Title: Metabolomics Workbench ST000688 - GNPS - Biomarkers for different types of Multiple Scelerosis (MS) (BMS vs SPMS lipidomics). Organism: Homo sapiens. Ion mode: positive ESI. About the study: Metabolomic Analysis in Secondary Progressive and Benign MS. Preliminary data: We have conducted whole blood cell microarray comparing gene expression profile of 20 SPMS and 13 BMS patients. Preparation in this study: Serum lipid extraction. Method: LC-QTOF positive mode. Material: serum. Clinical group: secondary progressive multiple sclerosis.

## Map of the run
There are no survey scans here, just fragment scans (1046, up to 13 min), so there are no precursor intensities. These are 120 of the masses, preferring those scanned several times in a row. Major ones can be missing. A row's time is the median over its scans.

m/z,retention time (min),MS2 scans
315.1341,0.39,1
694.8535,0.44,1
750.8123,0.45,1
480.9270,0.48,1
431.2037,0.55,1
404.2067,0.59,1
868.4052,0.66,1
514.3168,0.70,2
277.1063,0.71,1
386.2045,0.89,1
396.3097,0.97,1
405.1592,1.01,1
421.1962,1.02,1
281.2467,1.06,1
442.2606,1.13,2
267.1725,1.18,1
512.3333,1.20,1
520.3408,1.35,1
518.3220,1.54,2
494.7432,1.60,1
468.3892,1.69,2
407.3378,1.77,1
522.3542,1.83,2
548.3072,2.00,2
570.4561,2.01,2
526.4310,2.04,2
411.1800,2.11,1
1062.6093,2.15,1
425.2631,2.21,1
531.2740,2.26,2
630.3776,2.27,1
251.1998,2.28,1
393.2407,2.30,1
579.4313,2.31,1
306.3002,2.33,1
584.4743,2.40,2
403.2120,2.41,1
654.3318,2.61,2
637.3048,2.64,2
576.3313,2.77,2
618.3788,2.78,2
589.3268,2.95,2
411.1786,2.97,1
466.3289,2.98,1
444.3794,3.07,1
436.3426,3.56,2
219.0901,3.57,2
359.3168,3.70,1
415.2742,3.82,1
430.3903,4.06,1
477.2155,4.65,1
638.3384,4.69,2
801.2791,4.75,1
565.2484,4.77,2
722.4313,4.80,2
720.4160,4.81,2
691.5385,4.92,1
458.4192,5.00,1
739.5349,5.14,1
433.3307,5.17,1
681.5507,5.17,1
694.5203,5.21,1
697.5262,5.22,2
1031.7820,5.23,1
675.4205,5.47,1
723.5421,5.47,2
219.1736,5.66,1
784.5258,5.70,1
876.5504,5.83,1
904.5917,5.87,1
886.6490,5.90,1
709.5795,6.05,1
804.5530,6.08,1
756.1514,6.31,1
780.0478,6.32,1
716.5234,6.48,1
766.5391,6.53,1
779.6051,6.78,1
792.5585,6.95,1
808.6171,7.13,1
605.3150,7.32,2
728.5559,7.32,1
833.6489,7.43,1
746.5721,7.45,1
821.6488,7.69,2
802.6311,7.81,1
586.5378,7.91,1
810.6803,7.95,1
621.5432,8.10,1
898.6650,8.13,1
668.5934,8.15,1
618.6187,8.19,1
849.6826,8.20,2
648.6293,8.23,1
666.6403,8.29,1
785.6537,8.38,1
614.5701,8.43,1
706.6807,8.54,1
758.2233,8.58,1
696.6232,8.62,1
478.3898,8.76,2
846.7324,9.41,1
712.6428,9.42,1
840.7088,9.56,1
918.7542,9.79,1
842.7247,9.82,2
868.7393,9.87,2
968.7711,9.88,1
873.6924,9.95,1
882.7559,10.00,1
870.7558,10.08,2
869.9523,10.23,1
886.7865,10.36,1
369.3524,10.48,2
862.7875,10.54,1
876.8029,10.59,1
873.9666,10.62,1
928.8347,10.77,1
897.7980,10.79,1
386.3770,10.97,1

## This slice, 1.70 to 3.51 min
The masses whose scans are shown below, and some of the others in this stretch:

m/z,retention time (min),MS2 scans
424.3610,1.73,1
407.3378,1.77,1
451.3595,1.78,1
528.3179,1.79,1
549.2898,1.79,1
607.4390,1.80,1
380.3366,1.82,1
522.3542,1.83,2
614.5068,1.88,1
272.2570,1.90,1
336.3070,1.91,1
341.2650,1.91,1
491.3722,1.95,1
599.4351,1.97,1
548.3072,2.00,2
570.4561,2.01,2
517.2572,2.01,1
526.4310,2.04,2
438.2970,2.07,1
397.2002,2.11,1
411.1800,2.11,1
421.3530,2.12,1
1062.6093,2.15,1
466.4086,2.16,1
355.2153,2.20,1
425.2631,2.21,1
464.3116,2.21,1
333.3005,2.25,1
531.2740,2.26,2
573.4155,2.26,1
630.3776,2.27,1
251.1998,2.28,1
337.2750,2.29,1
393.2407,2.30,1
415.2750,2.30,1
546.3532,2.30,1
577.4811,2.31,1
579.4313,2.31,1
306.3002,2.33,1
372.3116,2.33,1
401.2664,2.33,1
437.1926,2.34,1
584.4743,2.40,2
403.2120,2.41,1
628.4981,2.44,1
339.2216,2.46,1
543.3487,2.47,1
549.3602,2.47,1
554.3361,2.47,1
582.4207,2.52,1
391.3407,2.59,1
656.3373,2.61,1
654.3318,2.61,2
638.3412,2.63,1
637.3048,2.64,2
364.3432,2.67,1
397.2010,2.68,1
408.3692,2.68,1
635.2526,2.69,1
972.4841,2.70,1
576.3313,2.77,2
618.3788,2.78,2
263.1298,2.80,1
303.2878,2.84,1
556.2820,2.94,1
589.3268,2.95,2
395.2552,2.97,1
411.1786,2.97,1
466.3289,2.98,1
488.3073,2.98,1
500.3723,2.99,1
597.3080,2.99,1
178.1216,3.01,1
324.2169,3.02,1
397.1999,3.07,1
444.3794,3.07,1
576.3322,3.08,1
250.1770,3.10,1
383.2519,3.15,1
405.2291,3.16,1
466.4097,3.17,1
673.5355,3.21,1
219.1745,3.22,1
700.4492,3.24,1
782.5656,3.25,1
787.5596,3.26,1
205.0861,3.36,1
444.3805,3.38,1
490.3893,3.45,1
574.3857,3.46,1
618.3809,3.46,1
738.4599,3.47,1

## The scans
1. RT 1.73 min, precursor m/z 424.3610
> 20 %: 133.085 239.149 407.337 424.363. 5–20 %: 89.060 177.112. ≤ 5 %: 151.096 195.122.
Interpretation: Likely Laureth-5, CCCCCCCCCCCCOCCOCCOCCOCCOCCO or a close isomer (C22H46O6, [M+NH4]+). Likely class: Organooxygen compounds.
Peak formulas, by exact mass: 424.363 = C22H50NO6+ (precursor); 407.337 = C22H47O6+ loss of NH3; 239.149 = C10H23O6+ loss of C12H27N

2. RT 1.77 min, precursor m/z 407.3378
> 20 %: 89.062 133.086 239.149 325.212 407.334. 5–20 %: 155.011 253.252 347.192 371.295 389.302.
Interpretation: [M+H]+ of C22H46O6; a weak lead is Laureth-5, CCCCCCCCCCCCOCCOCCOCCOCCOCCO or something close to it.

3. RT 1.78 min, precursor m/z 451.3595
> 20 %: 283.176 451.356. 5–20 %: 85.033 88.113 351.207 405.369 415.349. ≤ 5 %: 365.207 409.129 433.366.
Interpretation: By mass alone: 88.113 C5H14N+. Formula: undetermined. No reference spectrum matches.

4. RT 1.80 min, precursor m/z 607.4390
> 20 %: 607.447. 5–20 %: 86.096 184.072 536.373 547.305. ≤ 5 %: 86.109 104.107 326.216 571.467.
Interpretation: By mass alone: 104.107 C5H14NO+, 86.096 C5H12N+. Formula: undetermined. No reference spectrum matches.

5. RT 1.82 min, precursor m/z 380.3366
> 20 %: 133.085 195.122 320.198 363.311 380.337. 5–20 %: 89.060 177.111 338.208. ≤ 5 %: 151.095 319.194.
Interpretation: Likely 3,6,9,12-Tetraoxatetracosan-1-ol, CCCCCCCCCCCCOCCOCCOCCOCCO or a close isomer (C20H42O5, [M+NH4]+). Likely class: Organooxygen compounds.
Peak formulas, by exact mass: 380.337 = C20H46NO5+ (precursor); 363.311 = C20H43O5+ loss of NH3; 195.122 = C8H19O5+ loss of C12H27N; 151.095 = C6H15O4+

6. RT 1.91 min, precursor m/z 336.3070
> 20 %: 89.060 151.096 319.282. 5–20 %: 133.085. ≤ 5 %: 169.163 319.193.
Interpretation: Losses from the precursor: NH3 to 319.282. By mass alone: 89.060 C4H9O2+. Commonly read as 89.060 (polyethylene glycol unit), though other structures fit. Formula: undetermined. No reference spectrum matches.

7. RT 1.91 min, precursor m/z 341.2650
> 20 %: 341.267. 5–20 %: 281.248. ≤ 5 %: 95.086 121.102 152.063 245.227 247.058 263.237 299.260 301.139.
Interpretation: [M+Na]+ of C18H38O4; a weak lead is Triethylene Glycol Monododecyl Ether, CCCCCCCCCCCCOCCOCCOCCO or something close to it. Likely class: Organooxygen compounds. Another ion of the same compound would help confirm this.
Peak formulas, by exact mass: 341.267 = C18H38NaO4+ (precursor); 299.260 = C18H35O3+; 281.248 = C18H33O2+; 263.237 = C18H31O+; 245.227 = C18H29+; 121.102 = C9H13+; 95.086 = C7H11+

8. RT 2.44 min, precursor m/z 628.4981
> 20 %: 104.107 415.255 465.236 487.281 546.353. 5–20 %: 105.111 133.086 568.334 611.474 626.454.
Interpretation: Ion formula probably C32H70NO10+.

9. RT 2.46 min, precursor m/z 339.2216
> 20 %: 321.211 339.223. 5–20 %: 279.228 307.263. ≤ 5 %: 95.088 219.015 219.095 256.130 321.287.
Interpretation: Losses from the precursor: H2O to 321.211. Candidate ion formulas, none certain: C13H31N4O6+ 0.16. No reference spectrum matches.

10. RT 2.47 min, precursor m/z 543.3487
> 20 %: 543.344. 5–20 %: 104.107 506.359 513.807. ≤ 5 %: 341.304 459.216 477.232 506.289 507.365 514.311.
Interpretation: By mass alone: 104.107 C5H14NO+. Commonly read as 104.107 (choline), though other structures fit. Formula: undetermined. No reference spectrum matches.

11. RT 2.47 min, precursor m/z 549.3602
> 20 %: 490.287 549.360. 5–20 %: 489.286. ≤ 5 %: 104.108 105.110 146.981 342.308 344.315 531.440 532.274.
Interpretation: Losses from the precursor: C3H9N to 490.287. By mass alone: 104.108 C5H14NO+. Formula: undetermined. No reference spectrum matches.

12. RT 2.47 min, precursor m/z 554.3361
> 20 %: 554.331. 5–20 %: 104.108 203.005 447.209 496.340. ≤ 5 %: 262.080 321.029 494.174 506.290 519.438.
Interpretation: By mass alone: 104.108 C5H14NO+. Commonly read as 104.108 (choline), though other structures fit. Formula: undetermined. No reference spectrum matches.

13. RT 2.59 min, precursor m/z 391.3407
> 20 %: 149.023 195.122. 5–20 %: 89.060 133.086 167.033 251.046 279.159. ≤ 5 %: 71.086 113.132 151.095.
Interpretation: Composition C22H47O5+; not identified further. A better scan would help confirm this.

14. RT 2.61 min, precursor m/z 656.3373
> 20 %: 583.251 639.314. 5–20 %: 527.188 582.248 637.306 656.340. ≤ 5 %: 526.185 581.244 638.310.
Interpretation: Ion formula probably C33H54NO8P2+. The selected precursor is its M+2 isotope peak.

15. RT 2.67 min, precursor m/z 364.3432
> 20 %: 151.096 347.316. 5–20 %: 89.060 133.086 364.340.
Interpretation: Likely 2-[2-(2-tetradecoxyethoxy)ethoxy]ethanol, CCCCCCCCCCCCCCOCCOCCOCCO or a close isomer (C20H42O4, [M+NH4]+). Likely class: Organooxygen compounds.
Peak formulas, by exact mass: 364.340 = C20H46NO4+ (precursor); 347.316 = C20H43O4+ loss of NH3; 151.096 = C6H15O4+

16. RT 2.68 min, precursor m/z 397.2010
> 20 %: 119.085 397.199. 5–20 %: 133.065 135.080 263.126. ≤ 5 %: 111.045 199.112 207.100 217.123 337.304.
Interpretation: Composition C24H29O5+; not identified further.
Peak formulas, by exact mass: 397.199 = C24H29O5+ (precursor); 263.126 = C15H19O4+ loss of C9H10O; 207.100 = C12H15O3+ loss of C12H14O2; 135.080 = C9H11O+; 133.065 = C9H9O+; 119.085 = C9H11+
Possible structures for C24H30O6 [M+H-H2O]+ (probability): Dimethyldibenzylidene sorbitol, Cc1ccc(C2OC3COC(c4ccc(C)c(C)c4)OC3C(C(O)CO)O2)cc1C: 21%; Cc1ccc(C)c(C2OC3COC(c4cc(C)ccc4C)OC3C(C(O)CO)O2)c1: 4%; something else: 75%

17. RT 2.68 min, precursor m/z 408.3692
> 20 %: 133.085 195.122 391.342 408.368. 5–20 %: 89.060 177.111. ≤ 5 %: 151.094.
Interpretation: [M+NH4]+ of C22H46O5; a weak lead is 2-[2-[2-(2-tetradecoxyethoxy)ethoxy]ethoxy]ethanol, CCCCCCCCCCCCCCOCCOCCOCCOCCO or something close to it. Likely class: Organooxygen compounds.
Peak formulas, by exact mass: 408.368 = C22H50NO5+ (precursor); 391.342 = C22H47O5+ loss of NH3; 195.122 = C8H19O5+

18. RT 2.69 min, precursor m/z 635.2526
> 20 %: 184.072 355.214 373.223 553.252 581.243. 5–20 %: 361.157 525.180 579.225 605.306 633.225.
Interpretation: Candidate ion formulas, none certain: C28H43O16+ 0.30. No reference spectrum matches.

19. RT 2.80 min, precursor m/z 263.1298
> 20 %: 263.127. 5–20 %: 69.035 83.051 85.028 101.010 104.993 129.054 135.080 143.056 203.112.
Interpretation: Composition C15H19O4+; not identified further.

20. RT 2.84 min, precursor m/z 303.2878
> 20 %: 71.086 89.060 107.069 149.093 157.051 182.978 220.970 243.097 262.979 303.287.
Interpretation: Composition C18H39O3+; not identified further. A better scan would help confirm this.

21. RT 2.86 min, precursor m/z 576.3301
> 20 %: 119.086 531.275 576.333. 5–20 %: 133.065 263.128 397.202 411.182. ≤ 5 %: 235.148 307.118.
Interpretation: Losses from the precursor: C2H7N to 531.275. By mass alone: 119.086 C9H11+. Formula: undetermined. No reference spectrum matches.

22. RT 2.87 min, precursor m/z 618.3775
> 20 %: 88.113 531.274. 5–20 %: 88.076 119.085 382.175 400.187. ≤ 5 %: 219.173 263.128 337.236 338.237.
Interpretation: By mass alone: 119.085 C9H11+, 88.113 C5H14N+, 88.076 C4H10NO+. Formula: undetermined. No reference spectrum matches.

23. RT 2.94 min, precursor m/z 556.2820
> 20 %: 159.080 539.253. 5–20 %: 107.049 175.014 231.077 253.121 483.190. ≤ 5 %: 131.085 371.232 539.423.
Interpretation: Losses from the precursor: NH3 to 539.253. Candidate ion formulas, none certain: C33H38N3O5+ 0.31; C30H39FN3O6+ 0.15. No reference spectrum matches.

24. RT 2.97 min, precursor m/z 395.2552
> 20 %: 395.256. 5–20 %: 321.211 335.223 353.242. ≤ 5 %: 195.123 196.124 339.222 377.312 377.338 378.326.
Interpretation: Losses from the precursor: C2H2O to 353.242. Formula: undetermined. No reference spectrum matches.

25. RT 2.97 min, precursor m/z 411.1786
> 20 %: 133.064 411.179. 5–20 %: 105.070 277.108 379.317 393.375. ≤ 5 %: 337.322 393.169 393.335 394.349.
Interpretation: By mass alone: 105.070 C8H9+. Candidate ion formulas, none certain: C19H27N2O8+ 0.09. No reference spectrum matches.

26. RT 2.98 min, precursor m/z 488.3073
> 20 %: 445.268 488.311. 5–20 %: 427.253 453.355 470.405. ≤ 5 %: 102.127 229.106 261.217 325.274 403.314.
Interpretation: Ion C23H48NNaO6P+, likely [M+Na]+ of C23H48NO6P; structure open. Likely class: Glycerophospholipids.
Peak formulas, by exact mass: 488.311 = C23H48NNaO6P+ (precursor); 445.268 = C21H43NaO6P+ loss of C2H5N; 325.274 = C20H37O3+; 261.217 = C16H30NaO+; 102.127 = C6H16N+

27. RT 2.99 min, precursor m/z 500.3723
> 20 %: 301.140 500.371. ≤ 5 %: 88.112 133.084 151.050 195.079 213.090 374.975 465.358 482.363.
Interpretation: Ion formula probably C29H51NNaO4+. Another ion of the same compound would help confirm this.
Peak formulas, by exact mass: 500.371 = C29H51NNaO4+ (precursor); 482.363 = C29H49NNaO3+ loss of H2O; 301.140 = C16H22NaO4+ loss of C13H29N; 213.090 = C14H13O2+; 88.112 = C5H14N+

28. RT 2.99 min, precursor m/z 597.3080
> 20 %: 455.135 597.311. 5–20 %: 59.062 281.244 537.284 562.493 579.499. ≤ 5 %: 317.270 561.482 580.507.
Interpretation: Losses from the precursor: C2H4O2 to 537.284. Formula: undetermined. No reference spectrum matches.

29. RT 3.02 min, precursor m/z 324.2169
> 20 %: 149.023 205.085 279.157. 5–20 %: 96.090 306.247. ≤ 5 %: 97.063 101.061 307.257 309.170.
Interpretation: Ion C18H30NO4+, likely [M+NH4]+ of C18H26O4; structure open. Likely class: Benzene and substituted derivatives. A better scan would help confirm this.
Peak formulas, by exact mass: 279.157 = C16H23O4+ loss of C2H7N; 149.023 = C8H5O3+

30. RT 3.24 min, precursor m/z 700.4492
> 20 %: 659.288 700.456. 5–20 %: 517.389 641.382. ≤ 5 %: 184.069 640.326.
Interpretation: Ion formula probably C35H68NNaO9P+.

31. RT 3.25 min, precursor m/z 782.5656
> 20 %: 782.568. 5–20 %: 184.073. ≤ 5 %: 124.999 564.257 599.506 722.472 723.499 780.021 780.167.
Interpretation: Ion formula probably C44H81NO8P+. Likely class: Glycerophospholipids.
Peak formulas, by exact mass: 782.568 = C44H81NO8P+ (precursor); 723.499 = C41H72O8P+ loss of C3H9N; 599.506 = C39H67O4+ loss of C5H14NO4P; 184.073 = C5H15NO4P+

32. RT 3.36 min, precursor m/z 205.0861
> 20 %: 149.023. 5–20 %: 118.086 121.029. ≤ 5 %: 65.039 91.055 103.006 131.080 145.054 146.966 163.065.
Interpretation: Likely Monobutyl phthalate, CCCCOC(=O)c1ccccc1C(=O)O or a close isomer (C12H14O4, [M+H-H2O]+). Likely class: Benzene and substituted derivatives.
Peak formulas, by exact mass: 149.023 = C8H5O3+ loss of C4H8; 121.029 = C7H5O2+ loss of C5H8O; 91.055 = C7H7+ loss of C5H6O3
Possible structures for C12H14O4 [M+H-H2O]+ (probability): Monobutyl phthalate, CCCCOC(=O)c1ccccc1C(=O)O: 42%; something else: 58%

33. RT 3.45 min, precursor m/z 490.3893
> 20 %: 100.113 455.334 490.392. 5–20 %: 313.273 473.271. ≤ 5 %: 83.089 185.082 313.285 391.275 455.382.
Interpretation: Ion C30H52NO4+, likely [M+H]+ of C30H51NO4; structure open. Likely class: Steroids and steroid derivatives.
Peak formulas, by exact mass: 490.392 = C30H52NO4+ (precursor); 313.273 = C19H37O3+ loss of C11H15NO; 100.113 = C6H14N+

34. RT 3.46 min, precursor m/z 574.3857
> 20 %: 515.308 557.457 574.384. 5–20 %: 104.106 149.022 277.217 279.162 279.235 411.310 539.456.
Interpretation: Ion formula probably C28H58NNaO7P+. A better scan would help confirm this.

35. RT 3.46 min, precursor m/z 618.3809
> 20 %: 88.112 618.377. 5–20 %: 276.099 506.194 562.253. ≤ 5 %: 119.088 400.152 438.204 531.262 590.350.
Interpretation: Losses from the precursor: C2H4 to 590.350. By mass alone: 88.112 C5H14N+. Formula: undetermined. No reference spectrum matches.

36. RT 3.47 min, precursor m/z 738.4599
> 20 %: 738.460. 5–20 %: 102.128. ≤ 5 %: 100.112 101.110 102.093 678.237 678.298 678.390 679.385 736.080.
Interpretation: By mass alone: 102.128 C6H16N+, 100.112 C6H14N+. Formula: undetermined. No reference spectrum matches.

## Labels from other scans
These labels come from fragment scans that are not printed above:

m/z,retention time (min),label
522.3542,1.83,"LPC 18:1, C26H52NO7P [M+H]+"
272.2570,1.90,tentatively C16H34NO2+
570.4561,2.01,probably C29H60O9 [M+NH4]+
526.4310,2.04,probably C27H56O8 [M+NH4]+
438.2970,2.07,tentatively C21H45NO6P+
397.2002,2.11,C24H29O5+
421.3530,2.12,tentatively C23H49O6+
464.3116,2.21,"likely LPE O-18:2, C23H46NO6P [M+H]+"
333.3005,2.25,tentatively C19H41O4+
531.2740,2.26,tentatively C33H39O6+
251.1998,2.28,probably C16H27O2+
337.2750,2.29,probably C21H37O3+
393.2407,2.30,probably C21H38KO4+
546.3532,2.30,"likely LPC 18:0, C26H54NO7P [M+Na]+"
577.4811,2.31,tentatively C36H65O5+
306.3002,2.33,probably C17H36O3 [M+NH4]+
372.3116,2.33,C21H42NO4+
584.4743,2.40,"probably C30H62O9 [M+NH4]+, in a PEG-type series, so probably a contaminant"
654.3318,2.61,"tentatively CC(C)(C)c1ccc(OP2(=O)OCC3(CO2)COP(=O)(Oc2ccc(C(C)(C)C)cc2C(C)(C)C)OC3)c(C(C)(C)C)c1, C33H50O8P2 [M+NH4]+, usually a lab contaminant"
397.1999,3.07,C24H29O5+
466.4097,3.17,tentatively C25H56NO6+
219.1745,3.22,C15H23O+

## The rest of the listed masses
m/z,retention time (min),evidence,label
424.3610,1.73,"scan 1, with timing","probably [M+NH4]+ of the molecule that gives 407.3378 (tentatively Laureth-5 or an isomer), usually a lab contaminant"
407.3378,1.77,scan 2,"tentatively Laureth-5 or an isomer, C22H46O6 [M+H]+, usually a lab contaminant"
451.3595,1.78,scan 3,no label
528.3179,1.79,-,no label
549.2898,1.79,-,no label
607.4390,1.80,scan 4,no label
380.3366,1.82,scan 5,"likely 3,6,9,12-Tetraoxatetracosan-1-ol or an isomer, C20H42O5 [M+NH4]+, usually a lab contaminant"
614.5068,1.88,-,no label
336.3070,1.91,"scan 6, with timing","probably [M+NH4]+ of the molecule that gives 341.2650 (tentatively Triethylene Glycol Monododecyl Ether or an isomer), usually a lab contaminant"
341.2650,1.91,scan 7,"tentatively Triethylene Glycol Monododecyl Ether or an isomer, C18H38O4 [M+Na]+, usually a lab contaminant"
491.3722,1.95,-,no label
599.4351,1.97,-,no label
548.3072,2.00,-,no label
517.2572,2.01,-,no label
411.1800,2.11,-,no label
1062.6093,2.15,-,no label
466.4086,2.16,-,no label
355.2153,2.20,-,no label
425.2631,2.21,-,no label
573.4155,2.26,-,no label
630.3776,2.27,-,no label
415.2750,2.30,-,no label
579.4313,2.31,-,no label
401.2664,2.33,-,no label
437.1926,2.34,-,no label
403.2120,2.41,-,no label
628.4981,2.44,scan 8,"tentatively C32H70NO10+, in a PEG-type series, so probably a contaminant"
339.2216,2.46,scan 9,no label
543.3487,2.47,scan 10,no label
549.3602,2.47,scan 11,no label
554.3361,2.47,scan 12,no label
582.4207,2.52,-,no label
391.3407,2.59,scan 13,probably C22H47O5+
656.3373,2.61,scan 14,perhaps an isotope peak of C33H54NO8P2+
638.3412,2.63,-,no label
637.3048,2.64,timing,"probably [M+H]+ of the molecule that gives 654.3318 (C33H50O8P2), usually a lab contaminant"
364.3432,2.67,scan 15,"likely 2-[2-(2-tetradecoxyethoxy)ethoxy]ethanol or an isomer, C20H42O4 [M+NH4]+, usually a lab contaminant"
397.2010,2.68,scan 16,C24H29O5+
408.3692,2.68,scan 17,"tentatively 2-[2-[2-(2-tetradecoxyethoxy)ethoxy]ethoxy]ethanol or an isomer, C22H46O5 [M+NH4]+, usually a lab contaminant"
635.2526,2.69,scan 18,no label
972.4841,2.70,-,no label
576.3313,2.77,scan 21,no label
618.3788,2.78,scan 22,no label
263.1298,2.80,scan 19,probably C15H19O4+
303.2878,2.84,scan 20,probably C18H39O3+
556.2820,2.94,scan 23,no label
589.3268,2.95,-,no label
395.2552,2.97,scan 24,no label
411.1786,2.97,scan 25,no label
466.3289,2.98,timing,probably [M+H]+ of the molecule that gives 488.3073 (C23H48NO6P)
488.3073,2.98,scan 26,probably C23H48NO6P [M+Na]+
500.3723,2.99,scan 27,tentatively C29H51NNaO4+
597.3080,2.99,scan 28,no label
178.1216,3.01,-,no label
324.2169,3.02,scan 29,probably C18H26O4 [M+NH4]+
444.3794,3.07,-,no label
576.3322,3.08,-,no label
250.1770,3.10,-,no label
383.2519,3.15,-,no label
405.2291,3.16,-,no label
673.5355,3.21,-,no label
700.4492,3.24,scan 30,tentatively C35H68NNaO9P+
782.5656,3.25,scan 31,tentatively C44H81NO8P+
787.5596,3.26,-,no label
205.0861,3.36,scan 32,"likely Monobutyl phthalate or an isomer, C12H14O4 [M+H-H2O]+, usually a lab contaminant"
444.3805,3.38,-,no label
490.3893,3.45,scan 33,probably C30H51NO4 [M+H]+
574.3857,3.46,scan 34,tentatively C28H58NNaO7P+
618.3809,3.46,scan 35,no label
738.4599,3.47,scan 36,no label

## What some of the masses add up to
- At 1.77 min, 2 masses probably come from one molecule, tentatively Laureth-5 or an isomer (C22H46O6), usually a lab contaminant: 407.3378 [M+H]+ and 424.3610 [M+NH4]+.
- At 1.91 min, 2 masses probably come from one molecule, tentatively Triethylene Glycol Monododecyl Ether or an isomer (C18H38O4), usually a lab contaminant: 341.2650 [M+Na]+ and 336.3070 [M+NH4]+.
- At 2.61 min, 2 masses probably come from one molecule, tentatively CC(C)(C)c1ccc(OP2(=O)OCC3(CO2)COP(=O)(Oc2ccc(C(C)(C)C)cc2C(C)(C)C)OC3)c(C(C)(C)C)c1 (C33H50O8P2), usually a lab contaminant: 654.3318 [M+NH4]+ and 637.3048 [M+H]+.
- At 2.98 min, 2 masses probably come from one molecule, C23H48NO6P: 488.3073 [M+Na]+ and 466.3289 [M+H]+.